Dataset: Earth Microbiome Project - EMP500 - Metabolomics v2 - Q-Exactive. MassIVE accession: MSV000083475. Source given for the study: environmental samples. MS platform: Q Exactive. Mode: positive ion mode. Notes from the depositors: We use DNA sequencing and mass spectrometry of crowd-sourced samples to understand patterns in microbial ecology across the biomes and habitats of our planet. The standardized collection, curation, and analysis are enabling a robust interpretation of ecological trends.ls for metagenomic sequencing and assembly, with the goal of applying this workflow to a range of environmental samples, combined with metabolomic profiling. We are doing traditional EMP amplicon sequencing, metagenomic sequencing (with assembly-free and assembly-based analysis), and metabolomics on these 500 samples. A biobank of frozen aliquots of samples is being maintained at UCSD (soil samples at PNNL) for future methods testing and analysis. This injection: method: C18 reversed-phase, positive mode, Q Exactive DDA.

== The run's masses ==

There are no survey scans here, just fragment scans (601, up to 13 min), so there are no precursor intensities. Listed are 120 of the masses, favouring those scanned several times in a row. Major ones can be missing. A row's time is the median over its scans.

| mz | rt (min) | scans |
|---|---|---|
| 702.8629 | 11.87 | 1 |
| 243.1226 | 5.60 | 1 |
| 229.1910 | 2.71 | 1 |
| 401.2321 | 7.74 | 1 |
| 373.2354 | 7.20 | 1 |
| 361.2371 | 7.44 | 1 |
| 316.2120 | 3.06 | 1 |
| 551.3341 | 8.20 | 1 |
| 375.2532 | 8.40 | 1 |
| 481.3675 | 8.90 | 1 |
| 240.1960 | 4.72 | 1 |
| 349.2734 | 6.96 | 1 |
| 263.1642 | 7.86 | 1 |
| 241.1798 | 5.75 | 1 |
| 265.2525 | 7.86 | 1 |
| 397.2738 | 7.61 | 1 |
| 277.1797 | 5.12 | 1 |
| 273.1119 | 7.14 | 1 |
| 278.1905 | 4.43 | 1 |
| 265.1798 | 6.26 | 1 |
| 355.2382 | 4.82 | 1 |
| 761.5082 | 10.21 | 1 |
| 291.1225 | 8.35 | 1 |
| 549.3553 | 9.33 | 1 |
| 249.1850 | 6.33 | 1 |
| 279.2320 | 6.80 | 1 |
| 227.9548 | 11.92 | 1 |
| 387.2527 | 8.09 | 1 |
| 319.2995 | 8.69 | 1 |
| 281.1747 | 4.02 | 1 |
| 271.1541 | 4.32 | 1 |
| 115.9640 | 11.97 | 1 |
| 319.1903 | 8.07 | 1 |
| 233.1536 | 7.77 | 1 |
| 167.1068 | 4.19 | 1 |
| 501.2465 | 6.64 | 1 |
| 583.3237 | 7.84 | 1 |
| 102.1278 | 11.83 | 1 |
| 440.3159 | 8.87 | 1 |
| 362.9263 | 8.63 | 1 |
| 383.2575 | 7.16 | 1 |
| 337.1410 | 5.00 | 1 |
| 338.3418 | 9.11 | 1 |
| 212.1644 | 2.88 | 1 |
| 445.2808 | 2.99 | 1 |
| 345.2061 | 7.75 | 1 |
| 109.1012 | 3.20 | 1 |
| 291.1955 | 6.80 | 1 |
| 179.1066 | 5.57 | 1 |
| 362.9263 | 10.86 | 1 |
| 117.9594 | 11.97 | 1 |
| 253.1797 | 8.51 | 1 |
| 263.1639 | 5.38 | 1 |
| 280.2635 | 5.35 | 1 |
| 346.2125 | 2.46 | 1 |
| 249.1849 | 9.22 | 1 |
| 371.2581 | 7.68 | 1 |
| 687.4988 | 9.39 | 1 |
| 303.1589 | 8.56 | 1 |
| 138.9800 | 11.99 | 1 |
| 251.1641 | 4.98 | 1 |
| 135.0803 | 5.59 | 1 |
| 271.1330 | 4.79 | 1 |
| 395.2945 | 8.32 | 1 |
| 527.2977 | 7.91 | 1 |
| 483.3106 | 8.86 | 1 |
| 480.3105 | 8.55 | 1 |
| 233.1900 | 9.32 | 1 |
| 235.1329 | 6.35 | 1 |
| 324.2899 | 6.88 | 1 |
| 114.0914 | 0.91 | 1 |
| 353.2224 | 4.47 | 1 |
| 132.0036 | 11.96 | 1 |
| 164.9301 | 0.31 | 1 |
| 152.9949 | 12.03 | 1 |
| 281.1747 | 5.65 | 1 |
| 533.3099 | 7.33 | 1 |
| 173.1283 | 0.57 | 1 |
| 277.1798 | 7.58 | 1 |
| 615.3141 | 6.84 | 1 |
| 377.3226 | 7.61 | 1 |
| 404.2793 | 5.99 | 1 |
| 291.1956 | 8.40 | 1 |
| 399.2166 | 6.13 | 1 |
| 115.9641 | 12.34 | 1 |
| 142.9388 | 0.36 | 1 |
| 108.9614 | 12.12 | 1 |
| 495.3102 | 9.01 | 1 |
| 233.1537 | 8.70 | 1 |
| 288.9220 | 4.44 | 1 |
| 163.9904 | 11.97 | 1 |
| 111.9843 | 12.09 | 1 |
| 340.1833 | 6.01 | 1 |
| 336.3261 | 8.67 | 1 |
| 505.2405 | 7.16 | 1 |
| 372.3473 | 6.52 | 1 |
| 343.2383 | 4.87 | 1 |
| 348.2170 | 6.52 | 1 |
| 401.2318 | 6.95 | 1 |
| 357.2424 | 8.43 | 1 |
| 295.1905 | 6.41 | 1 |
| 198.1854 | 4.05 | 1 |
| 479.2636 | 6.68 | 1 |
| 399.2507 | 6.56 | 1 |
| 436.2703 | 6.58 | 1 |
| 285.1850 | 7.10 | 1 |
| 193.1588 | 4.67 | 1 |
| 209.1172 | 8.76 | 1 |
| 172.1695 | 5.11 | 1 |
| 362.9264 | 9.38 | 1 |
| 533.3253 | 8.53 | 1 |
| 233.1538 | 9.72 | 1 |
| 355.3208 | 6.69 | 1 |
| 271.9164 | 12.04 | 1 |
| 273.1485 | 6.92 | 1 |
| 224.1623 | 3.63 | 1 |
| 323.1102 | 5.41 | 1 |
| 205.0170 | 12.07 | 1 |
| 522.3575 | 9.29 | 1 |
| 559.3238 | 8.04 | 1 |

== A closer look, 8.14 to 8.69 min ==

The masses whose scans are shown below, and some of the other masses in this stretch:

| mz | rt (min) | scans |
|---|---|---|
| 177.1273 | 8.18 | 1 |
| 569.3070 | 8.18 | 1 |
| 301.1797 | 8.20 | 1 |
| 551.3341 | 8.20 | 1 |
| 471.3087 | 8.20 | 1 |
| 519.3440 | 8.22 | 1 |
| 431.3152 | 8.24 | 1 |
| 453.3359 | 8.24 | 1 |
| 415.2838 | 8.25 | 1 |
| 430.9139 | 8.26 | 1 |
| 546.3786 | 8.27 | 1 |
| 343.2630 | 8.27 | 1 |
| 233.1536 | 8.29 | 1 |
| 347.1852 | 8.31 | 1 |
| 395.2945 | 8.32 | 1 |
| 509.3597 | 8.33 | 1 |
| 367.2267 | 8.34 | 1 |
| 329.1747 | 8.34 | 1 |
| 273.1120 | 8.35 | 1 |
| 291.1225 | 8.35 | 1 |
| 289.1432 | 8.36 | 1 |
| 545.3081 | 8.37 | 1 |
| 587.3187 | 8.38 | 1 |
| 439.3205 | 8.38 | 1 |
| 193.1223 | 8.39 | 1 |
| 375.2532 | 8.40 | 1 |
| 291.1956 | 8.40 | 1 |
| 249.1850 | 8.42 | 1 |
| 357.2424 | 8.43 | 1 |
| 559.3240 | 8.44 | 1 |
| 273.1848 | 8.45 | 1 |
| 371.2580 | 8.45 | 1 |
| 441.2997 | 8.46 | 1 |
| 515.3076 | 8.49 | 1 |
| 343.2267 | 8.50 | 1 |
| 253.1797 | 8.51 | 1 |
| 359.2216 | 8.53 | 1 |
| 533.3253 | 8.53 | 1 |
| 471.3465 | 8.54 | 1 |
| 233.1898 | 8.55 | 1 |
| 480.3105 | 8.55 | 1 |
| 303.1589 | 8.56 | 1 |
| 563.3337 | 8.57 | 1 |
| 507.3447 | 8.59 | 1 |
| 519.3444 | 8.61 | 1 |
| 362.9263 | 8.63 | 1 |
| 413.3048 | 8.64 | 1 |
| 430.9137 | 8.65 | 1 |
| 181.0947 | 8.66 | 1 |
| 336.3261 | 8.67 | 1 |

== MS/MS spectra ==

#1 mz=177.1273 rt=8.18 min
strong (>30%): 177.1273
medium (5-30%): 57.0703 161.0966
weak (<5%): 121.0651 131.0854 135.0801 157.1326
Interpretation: The ion is C12H17O+. (p = 1.00).
Peak formulas, by exact mass: m/z 177.1273 precursor | m/z 161.0966 C11H13O+ (CH4 lost) | m/z 135.0801 C9H11O+ (C3H6 lost) | m/z 131.0854 C10H11+ (C2H6O lost) | m/z 121.0651 C8H9O+ (C4H8 lost) | m/z 57.0703 C4H9+

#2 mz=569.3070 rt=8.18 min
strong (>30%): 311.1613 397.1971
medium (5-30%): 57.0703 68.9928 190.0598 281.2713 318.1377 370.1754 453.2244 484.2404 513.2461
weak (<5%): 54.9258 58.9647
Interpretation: Mass differences fit C4H8 to 513.2461. Low-mass fragments fit 57.0703 C4H9+.

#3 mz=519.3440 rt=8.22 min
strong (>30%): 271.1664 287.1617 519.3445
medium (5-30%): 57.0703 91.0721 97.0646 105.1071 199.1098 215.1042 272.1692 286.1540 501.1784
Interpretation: Tentative formulas, best first: C27H52O7P+ 0.53. The first would be C27H51O7P as [M+H]+. Assuming C27H52O7P+: assigned ions: 287.1617 C11H28O6P+, 271.1664 C11H28O5P+, 215.1042 C7H20O5P+, 199.1098 C7H20O4P+, 97.0646 C6H9O+, 57.0703 C4H9+.

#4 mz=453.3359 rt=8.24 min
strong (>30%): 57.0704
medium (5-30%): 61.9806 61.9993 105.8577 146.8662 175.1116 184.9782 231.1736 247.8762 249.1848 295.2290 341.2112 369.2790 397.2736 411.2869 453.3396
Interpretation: Tentative composition C30H45O3+. (p = 0.83).
Peak formulas, by exact mass: m/z 453.3396 precursor | m/z 397.2736 C26H37O3+ (C4H8 lost) | m/z 369.2790 C25H37O2+ (C5H8O lost) | m/z 341.2112 C22H29O3+ | m/z 249.1848 C16H25O2+ | m/z 231.1736 C16H23O+ | m/z 175.1116 C12H15O+ | m/z 57.0704 C4H9+

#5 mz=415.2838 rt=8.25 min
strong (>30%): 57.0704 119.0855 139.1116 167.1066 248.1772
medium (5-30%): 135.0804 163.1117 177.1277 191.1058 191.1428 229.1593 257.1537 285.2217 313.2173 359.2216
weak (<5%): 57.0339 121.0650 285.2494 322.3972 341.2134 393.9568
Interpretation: Tentative composition C26H39O4+. (p = 0.75).
Peak formulas, by exact mass: m/z 359.2216 C22H31O4+ (C4H8 lost) | m/z 313.2173 C21H29O2+ | m/z 285.2217 C20H29O+ | m/z 257.1537 C17H21O2+ | m/z 248.1772 C16H24O2+• | m/z 229.1593 C16H21O+ | m/z 191.1428 C13H19O+ | m/z 191.1058 C12H15O2+ | m/z 177.1277 C12H17O+ | m/z 167.1066 C10H15O2+ | m/z 163.1117 C11H15O+ | m/z 139.1116 C9H15O+ | m/z 135.0804 C9H11O+ | m/z 121.0650 C8H9O+ | m/z 119.0855 C9H11+ | m/z 57.0704 C4H9+

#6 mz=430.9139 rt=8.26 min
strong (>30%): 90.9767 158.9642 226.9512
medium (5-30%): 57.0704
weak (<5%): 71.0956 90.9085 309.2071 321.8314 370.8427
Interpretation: Reads as salt cluster ion. (p = 0.84)

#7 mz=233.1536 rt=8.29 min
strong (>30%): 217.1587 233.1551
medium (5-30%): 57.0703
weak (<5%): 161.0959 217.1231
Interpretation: The ion is C15H21O2+.

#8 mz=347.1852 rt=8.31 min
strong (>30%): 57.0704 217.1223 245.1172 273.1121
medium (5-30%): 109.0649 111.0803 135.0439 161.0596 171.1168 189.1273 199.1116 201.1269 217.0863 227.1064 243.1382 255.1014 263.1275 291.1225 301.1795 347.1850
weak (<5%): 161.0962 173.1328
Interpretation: The ion is C20H27O5+. (p = 1.00).
Peak formulas, by exact mass: m/z 347.1850 precursor | m/z 301.1795 C19H25O3+ (CH2O2 lost) | m/z 291.1225 C16H19O5+ (C4H8 lost) | m/z 273.1121 C16H17O4+ (C4H10O lost) | m/z 263.1275 C15H19O4+ (C5H8O lost) | m/z 245.1172 C15H17O3+ | m/z 243.1382 C16H19O2+ | m/z 227.1064 C15H15O2+ | m/z 217.1223 C14H17O2+ | m/z 217.0863 C13H13O3+ | m/z 201.1269 C14H17O+ | m/z 199.1116 C14H15O+ | m/z 189.1273 C13H17O+ | m/z 173.1328 C13H17+ | m/z 171.1168 C13H15+ | m/z 161.0962 C11H13O+ | m/z 161.0596 C10H9O2+ | m/z 135.0439 C8H7O2+ | m/z 111.0803 C7H11O+ | m/z 109.0649 C7H9O+ | m/z 57.0704 C4H9+

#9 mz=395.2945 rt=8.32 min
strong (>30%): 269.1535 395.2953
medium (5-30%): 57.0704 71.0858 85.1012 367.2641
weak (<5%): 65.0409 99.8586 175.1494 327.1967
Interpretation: The ion is C27H39O2+. This scan alone may not settle the call. (p = 0.91).
Peak formulas, by exact mass: m/z 395.2953 precursor | m/z 367.2641 C25H35O2+ (C2H4 lost) | m/z 269.1535 C18H21O2+ | m/z 85.1012 C6H13+ | m/z 71.0858 C5H11+ | m/z 57.0704 C4H9+

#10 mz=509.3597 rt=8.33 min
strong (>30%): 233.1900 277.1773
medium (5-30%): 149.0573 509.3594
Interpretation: Tentative composition C31H50NaO4+. (p = 0.54).
Peak formulas, by exact mass: m/z 509.3594 precursor | m/z 277.1773 C15H26NaO3+ | m/z 233.1900 C16H25O+ | m/z 149.0573 C7H10NaO2+

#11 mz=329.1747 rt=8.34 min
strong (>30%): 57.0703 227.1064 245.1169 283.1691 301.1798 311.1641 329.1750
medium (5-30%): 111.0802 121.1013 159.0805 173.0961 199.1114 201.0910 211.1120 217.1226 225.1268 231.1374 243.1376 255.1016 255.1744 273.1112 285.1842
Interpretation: The ion is C20H25O4+. (p = 1.00).
Peak formulas, by exact mass: m/z 329.1750 precursor | m/z 311.1641 C20H23O3+ (H2O lost) | m/z 301.1798 C19H25O3+ (CO lost) | m/z 285.1842 C19H25O2+ (CO2 lost) | m/z 283.1691 C19H23O2+ (CH2O2 lost) | m/z 273.1112 C16H17O4+ (C4H8 lost) | m/z 255.1744 C18H23O+ (C2H2O3 lost) | m/z 255.1016 C16H15O3+ (C4H10O lost) | m/z 245.1169 C15H17O3+ (C5H8O lost) | m/z 243.1376 C16H19O2+ (C4H6O2 lost) | m/z 231.1374 C15H19O2+ (C5H6O2 lost) | m/z 227.1064 C15H15O2+ | m/z 225.1268 C16H17O+ | m/z 217.1226 C14H17O2+ | m/z 211.1120 C15H15O+ | m/z 201.0910 C13H13O2+ | m/z 199.1114 C14H15O+ | m/z 173.0961 C12H13O+ | m/z 159.0805 C11H11O+ | m/z 121.1013 C9H13+ | m/z 111.0802 C7H11O+ | m/z 57.0703 C4H9+

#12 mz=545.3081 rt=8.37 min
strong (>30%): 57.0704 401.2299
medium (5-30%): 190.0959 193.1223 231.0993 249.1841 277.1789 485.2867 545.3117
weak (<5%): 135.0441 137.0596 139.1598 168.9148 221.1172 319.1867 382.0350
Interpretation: Ion C29H46NaO8+, likely [M+Na]+ of C29H46O8; structure open. (p = 0.88).
Peak formulas, by exact mass: m/z 545.3117 precursor | m/z 485.2867 C27H42NaO6+ (C2H4O2 lost) | m/z 401.2299 C22H34NaO5+ | m/z 277.1789 C17H25O3+ | m/z 249.1841 C16H25O2+ | m/z 231.0993 C12H16NaO3+ | m/z 221.1172 C13H17O3+ | m/z 193.1223 C12H17O2+ | m/z 137.0596 C8H9O2+ | m/z 57.0704 C4H9+

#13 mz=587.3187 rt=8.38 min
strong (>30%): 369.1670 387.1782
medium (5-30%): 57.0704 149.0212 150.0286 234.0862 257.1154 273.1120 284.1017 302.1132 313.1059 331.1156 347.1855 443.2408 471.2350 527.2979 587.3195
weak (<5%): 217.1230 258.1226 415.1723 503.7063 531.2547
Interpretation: Ion C31H48NaO9+, likely [M+Na]+ of C31H48O9; structure open. (p = 0.97).
Peak formulas, by exact mass: m/z 587.3195 precursor | m/z 531.2547 C27H40NaO9+ (C4H8 lost) | m/z 527.2979 C29H44NaO7+ (C2H4O2 lost) | m/z 471.2350 C25H36NaO7+ | m/z 443.2408 C24H36NaO6+ | m/z 415.1723 C21H28NaO7+ | m/z 387.1782 C20H28NaO6+ | m/z 369.1670 C20H26NaO5+ | m/z 347.1855 C20H27O5+ | m/z 331.1156 C16H20NaO6+ | m/z 302.1132 C15H19NaO5+• | m/z 273.1120 C16H17O4+ | m/z 257.1154 C14H18NaO3+ | m/z 217.1230 C14H17O2+ | m/z 149.0212 C6H6NaO3+ | m/z 57.0704 C4H9+

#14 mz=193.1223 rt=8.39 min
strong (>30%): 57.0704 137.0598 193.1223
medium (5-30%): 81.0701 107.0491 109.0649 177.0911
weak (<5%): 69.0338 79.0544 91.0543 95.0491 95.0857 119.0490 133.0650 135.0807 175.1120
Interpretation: The ion is C12H17O2+. (p = 1.00). Class: Benzene and substituted derivatives. May be an in-source fragment.
Peak formulas, by exact mass: m/z 193.1223 precursor | m/z 177.0911 C11H13O2+ (CH4 lost) | m/z 137.0598 C8H9O2+ (C4H8 lost) | m/z 119.0490 C8H7O+ (C4H10O lost) | m/z 109.0649 C7H9O+ (C5H8O lost) | m/z 107.0491 C7H7O+ (C5H10O lost) | m/z 91.0543 C7H7+ | m/z 81.0701 C6H9+ | m/z 79.0544 C6H7+ | m/z 57.0704 C4H9+

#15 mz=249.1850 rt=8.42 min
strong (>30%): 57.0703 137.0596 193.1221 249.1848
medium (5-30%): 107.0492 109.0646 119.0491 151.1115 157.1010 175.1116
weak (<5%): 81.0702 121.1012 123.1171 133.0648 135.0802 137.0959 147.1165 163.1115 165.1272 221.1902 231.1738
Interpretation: The ion is C16H25O2+. (p = 1.00).
Peak formulas, by exact mass: m/z 249.1848 precursor | m/z 193.1221 C12H17O2+ (C4H8 lost) | m/z 175.1116 C12H15O+ (C4H10O lost) | m/z 151.1115 C10H15O+ (C6H10O lost) | m/z 137.0596 C8H9O2+ | m/z 119.0491 C8H7O+ | m/z 109.0646 C7H9O+ | m/z 107.0492 C7H7O+ | m/z 57.0703 C4H9+

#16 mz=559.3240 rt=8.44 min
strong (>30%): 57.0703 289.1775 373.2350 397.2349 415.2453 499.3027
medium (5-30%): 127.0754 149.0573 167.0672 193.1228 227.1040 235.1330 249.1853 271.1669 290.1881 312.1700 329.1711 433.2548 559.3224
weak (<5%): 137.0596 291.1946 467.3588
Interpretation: Ion C30H48NaO8+, likely [M+Na]+ of C30H48O8; structure open. (p = 0.85).
Peak formulas, by exact mass: m/z 559.3224 precursor | m/z 499.3027 C28H44NaO6+ (C2H4O2 lost) | m/z 433.2548 C23H38NaO6+ | m/z 415.2453 C23H36NaO5+ | m/z 397.2349 C23H34NaO4+ | m/z 373.2350 C21H34NaO4+ | m/z 329.1711 C18H26NaO4+ | m/z 291.1946 C18H27O3+ | m/z 290.1881 C18H26O3+• | m/z 289.1775 C16H26NaO3+ | m/z 271.1669 C16H24NaO2+ | m/z 249.1853 C16H25O2+ | m/z 235.1330 C14H19O3+ | m/z 227.1040 C13H16NaO2+ | m/z 193.1228 C12H17O2+ | m/z 167.0672 C7H12NaO3+ | m/z 149.0573 C7H10NaO2+ | m/z 137.0596 C8H9O2+ | m/z 127.0754 C7H11O2+ | m/z 57.0703 C4H9+

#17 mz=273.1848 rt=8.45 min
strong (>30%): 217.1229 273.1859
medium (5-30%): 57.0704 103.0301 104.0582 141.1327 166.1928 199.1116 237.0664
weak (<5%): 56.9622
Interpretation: Tentative composition C18H25O2+. (p = 0.81).
Structure candidates for C18H24O2 [M+H]+, most likely first: Cc1cc(C(C)(C)C)cc2cc(C(=O)C(C)(C)C)oc12: 0.10 | Cc1cc(C(C)(C)C)c(O)c2c1C1CCCCC1C2=O: 0.05 | 3,7-ditert-butylnaphthalene-1,5-diol, CC(C)(C)c1cc(O)c2cc(C(C)(C)C)cc(O)c2c1: 0.05 | none of these: 0.80
Peak formulas, by exact mass: m/z 273.1859 precursor | m/z 217.1229 C14H17O2+ (C4H8 lost) | m/z 199.1116 C14H15O+ (C4H10O lost) | m/z 57.0704 C4H9+

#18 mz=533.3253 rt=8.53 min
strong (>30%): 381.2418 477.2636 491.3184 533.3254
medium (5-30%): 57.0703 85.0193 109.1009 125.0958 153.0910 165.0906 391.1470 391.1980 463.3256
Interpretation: Mass differences fit C4H8 to 477.2636. Low-mass fragments fit 125.0958 C8H13O+, 109.1009 C8H13+, 57.0703 C4H9+.

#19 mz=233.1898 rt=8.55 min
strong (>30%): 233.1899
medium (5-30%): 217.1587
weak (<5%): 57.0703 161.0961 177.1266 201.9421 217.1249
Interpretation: Ion C16H25O+, likely [M+H]+ of C16H24O; structure open. (p = 0.91).
Structure candidates for C16H24O [M+H]+, most likely first: 1-(3,5-ditert-butylphenyl)ethanone, CC(=O)c1cc(C(C)(C)C)cc(C(C)(C)C)c1: 0.08 | 2,6-ditert-butyl-4-ethenylphenol, C=Cc1cc(C(C)(C)C)c(O)c(C(C)(C)C)c1: 0.08 | none of these: 0.84
Peak formulas, by exact mass: m/z 233.1899 precursor | m/z 217.1587 C15H21O+ (CH4 lost) | m/z 177.1266 C12H17O+ (C4H8 lost) | m/z 161.0961 C11H13O+ (C5H12 lost) | m/z 57.0703 C4H9+

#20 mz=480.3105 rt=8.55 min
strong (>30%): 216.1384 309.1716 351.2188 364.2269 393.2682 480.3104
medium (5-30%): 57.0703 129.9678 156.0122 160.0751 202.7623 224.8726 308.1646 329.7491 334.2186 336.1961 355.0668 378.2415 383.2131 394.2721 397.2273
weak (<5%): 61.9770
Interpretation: Ion C30H42NO4+, likely [M+H]+ of C30H41NO4; structure open. (p = 0.86).
Peak formulas, by exact mass: m/z 480.3104 precursor | m/z 378.2415 C25H32NO2+ | m/z 364.2269 C24H30NO2+ | m/z 351.2188 C23H29NO2+• | m/z 336.1961 C22H26NO2+ | m/z 309.1716 C20H23NO2+• | m/z 308.1646 C20H22NO2+ | m/z 216.1384 C14H18NO+ | m/z 160.0751 C10H10NO+ | m/z 57.0703 C4H9+

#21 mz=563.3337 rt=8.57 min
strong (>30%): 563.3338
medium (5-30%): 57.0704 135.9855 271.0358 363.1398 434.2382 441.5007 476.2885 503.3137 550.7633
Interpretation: Tentative composition C33H48NaO6+. (p = 0.75).
Structure candidates for C33H48O6 [M+Na]+, most likely first: COC1OC(C2OC2(C)C)CC1C1CC=C2C1(C)CCC1C3(C)C=CC(=O)C(C)(C)C3CC(OC(C)=O)C21C: 0.16 | COC1OC(C2OC2(C)C)CC1C1CC=C2C1(C)C=CC1C3(C)CCC(=O)C(C)(C)C3CC(OC(C)=O)C21C (in silico): 0.03 | COC1OC(C(O)C(C)C)CC1C1CC=C2C1(C)C=CC1C3(C)C=CC(=O)C(C)(C)C3CC(OC(C)=O)C21C (in silico): 0.03 | none of these: 0.78
Peak formulas, by exact mass: m/z 563.3338 precursor | m/z 503.3137 C31H44NaO4+ (C2H4O2 lost) | m/z 476.2885 C29H41NaO4+• | m/z 57.0704 C4H9+

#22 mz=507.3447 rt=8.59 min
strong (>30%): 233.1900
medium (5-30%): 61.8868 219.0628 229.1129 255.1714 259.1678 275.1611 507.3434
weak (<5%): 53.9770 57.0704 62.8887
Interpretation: Tentative formulas, best first: C31H48NaO4+ 0.14.

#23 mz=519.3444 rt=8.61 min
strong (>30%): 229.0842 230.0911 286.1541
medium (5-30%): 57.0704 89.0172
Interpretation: Tentative formulas, best first: C27H52O7P+ 0.39. Low-mass fragments fit 57.0704 C4H9+.

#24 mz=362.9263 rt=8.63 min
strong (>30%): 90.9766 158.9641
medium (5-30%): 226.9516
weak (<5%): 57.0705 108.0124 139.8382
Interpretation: Reads as salt cluster ion. (p = 0.94)

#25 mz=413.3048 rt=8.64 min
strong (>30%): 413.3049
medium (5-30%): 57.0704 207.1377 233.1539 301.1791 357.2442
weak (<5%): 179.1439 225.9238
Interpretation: Ion C27H41O3+, likely [M+H]+ of C27H40O3; structure open. (p = 0.71).
Peak formulas, by exact mass: m/z 413.3049 precursor | m/z 301.1791 C19H25O3+ | m/z 233.1539 C15H21O2+ | m/z 207.1377 C13H19O2+ | m/z 179.1439 C12H19O+ | m/z 57.0704 C4H9+

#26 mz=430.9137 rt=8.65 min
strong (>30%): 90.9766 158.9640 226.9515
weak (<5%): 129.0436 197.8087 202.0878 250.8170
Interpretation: Reads as salt cluster ion. (p = 0.84)

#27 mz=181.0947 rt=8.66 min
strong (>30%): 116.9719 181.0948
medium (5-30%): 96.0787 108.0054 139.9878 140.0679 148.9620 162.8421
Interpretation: Tentative composition C7H14N2NaO2+.

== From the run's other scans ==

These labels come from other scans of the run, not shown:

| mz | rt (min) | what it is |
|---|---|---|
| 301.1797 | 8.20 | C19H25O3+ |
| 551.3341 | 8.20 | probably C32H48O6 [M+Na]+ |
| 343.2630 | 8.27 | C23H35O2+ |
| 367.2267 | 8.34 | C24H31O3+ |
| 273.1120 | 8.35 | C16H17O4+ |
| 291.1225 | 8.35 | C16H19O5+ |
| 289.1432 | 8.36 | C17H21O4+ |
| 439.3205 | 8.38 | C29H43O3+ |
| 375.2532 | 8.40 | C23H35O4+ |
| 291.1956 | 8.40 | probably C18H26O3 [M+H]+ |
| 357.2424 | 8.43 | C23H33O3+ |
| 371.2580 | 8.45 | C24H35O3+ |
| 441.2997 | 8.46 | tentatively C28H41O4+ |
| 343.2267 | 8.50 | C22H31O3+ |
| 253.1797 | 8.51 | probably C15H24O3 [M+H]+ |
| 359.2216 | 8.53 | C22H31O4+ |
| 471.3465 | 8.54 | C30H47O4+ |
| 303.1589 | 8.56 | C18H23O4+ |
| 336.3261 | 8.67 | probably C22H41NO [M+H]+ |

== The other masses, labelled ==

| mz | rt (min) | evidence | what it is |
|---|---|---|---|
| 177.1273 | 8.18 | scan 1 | C12H17O+ |
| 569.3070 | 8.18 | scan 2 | unlabelled |
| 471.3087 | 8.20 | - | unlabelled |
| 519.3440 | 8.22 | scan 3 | unlabelled |
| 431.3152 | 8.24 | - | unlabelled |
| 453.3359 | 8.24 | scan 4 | tentatively C30H45O3+ |
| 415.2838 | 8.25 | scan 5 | tentatively C26H39O4+ |
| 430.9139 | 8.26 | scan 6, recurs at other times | probably a salt cluster ion (perhaps background, or a peak's tail) |
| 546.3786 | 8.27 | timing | probably [M+NH4]+ of the molecule that gives 551.3341 (C32H48O6) |
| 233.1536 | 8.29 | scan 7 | probably C15H21O2+ |
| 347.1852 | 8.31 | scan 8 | C20H27O5+ |
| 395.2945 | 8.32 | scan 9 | probably C27H39O2+ |
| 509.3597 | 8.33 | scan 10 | tentatively C31H50NaO4+ |
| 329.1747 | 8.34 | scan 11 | C20H25O4+ |
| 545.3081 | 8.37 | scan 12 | probably C29H46O8 [M+Na]+ |
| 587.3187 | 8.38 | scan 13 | probably C31H48O9 [M+Na]+ |
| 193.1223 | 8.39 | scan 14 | C12H17O2+ |
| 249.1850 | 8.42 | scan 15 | C16H25O2+ |
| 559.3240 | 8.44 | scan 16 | probably C30H48O8 [M+Na]+ |
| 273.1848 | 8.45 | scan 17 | tentatively C18H25O2+ |
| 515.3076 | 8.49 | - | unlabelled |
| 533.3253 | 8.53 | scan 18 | unlabelled |
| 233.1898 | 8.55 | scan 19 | probably C16H24O [M+H]+ |
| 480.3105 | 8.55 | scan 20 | probably C30H41NO4 [M+H]+ |
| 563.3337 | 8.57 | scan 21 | tentatively C33H48NaO6+ |
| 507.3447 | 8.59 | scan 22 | unlabelled |
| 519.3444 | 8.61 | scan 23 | unlabelled |
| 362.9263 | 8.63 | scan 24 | probably a salt cluster ion |
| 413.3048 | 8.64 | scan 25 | probably C27H40O3 [M+H]+ |
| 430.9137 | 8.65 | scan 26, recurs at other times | probably a salt cluster ion (perhaps background, or a peak's tail) |
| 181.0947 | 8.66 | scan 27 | tentatively C7H14N2NaO2+ |

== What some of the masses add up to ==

- At 8.20 min, 2 masses probably come from one molecule, C32H48O6: 551.3341 [M+Na]+ and 546.3786 [M+NH4]+.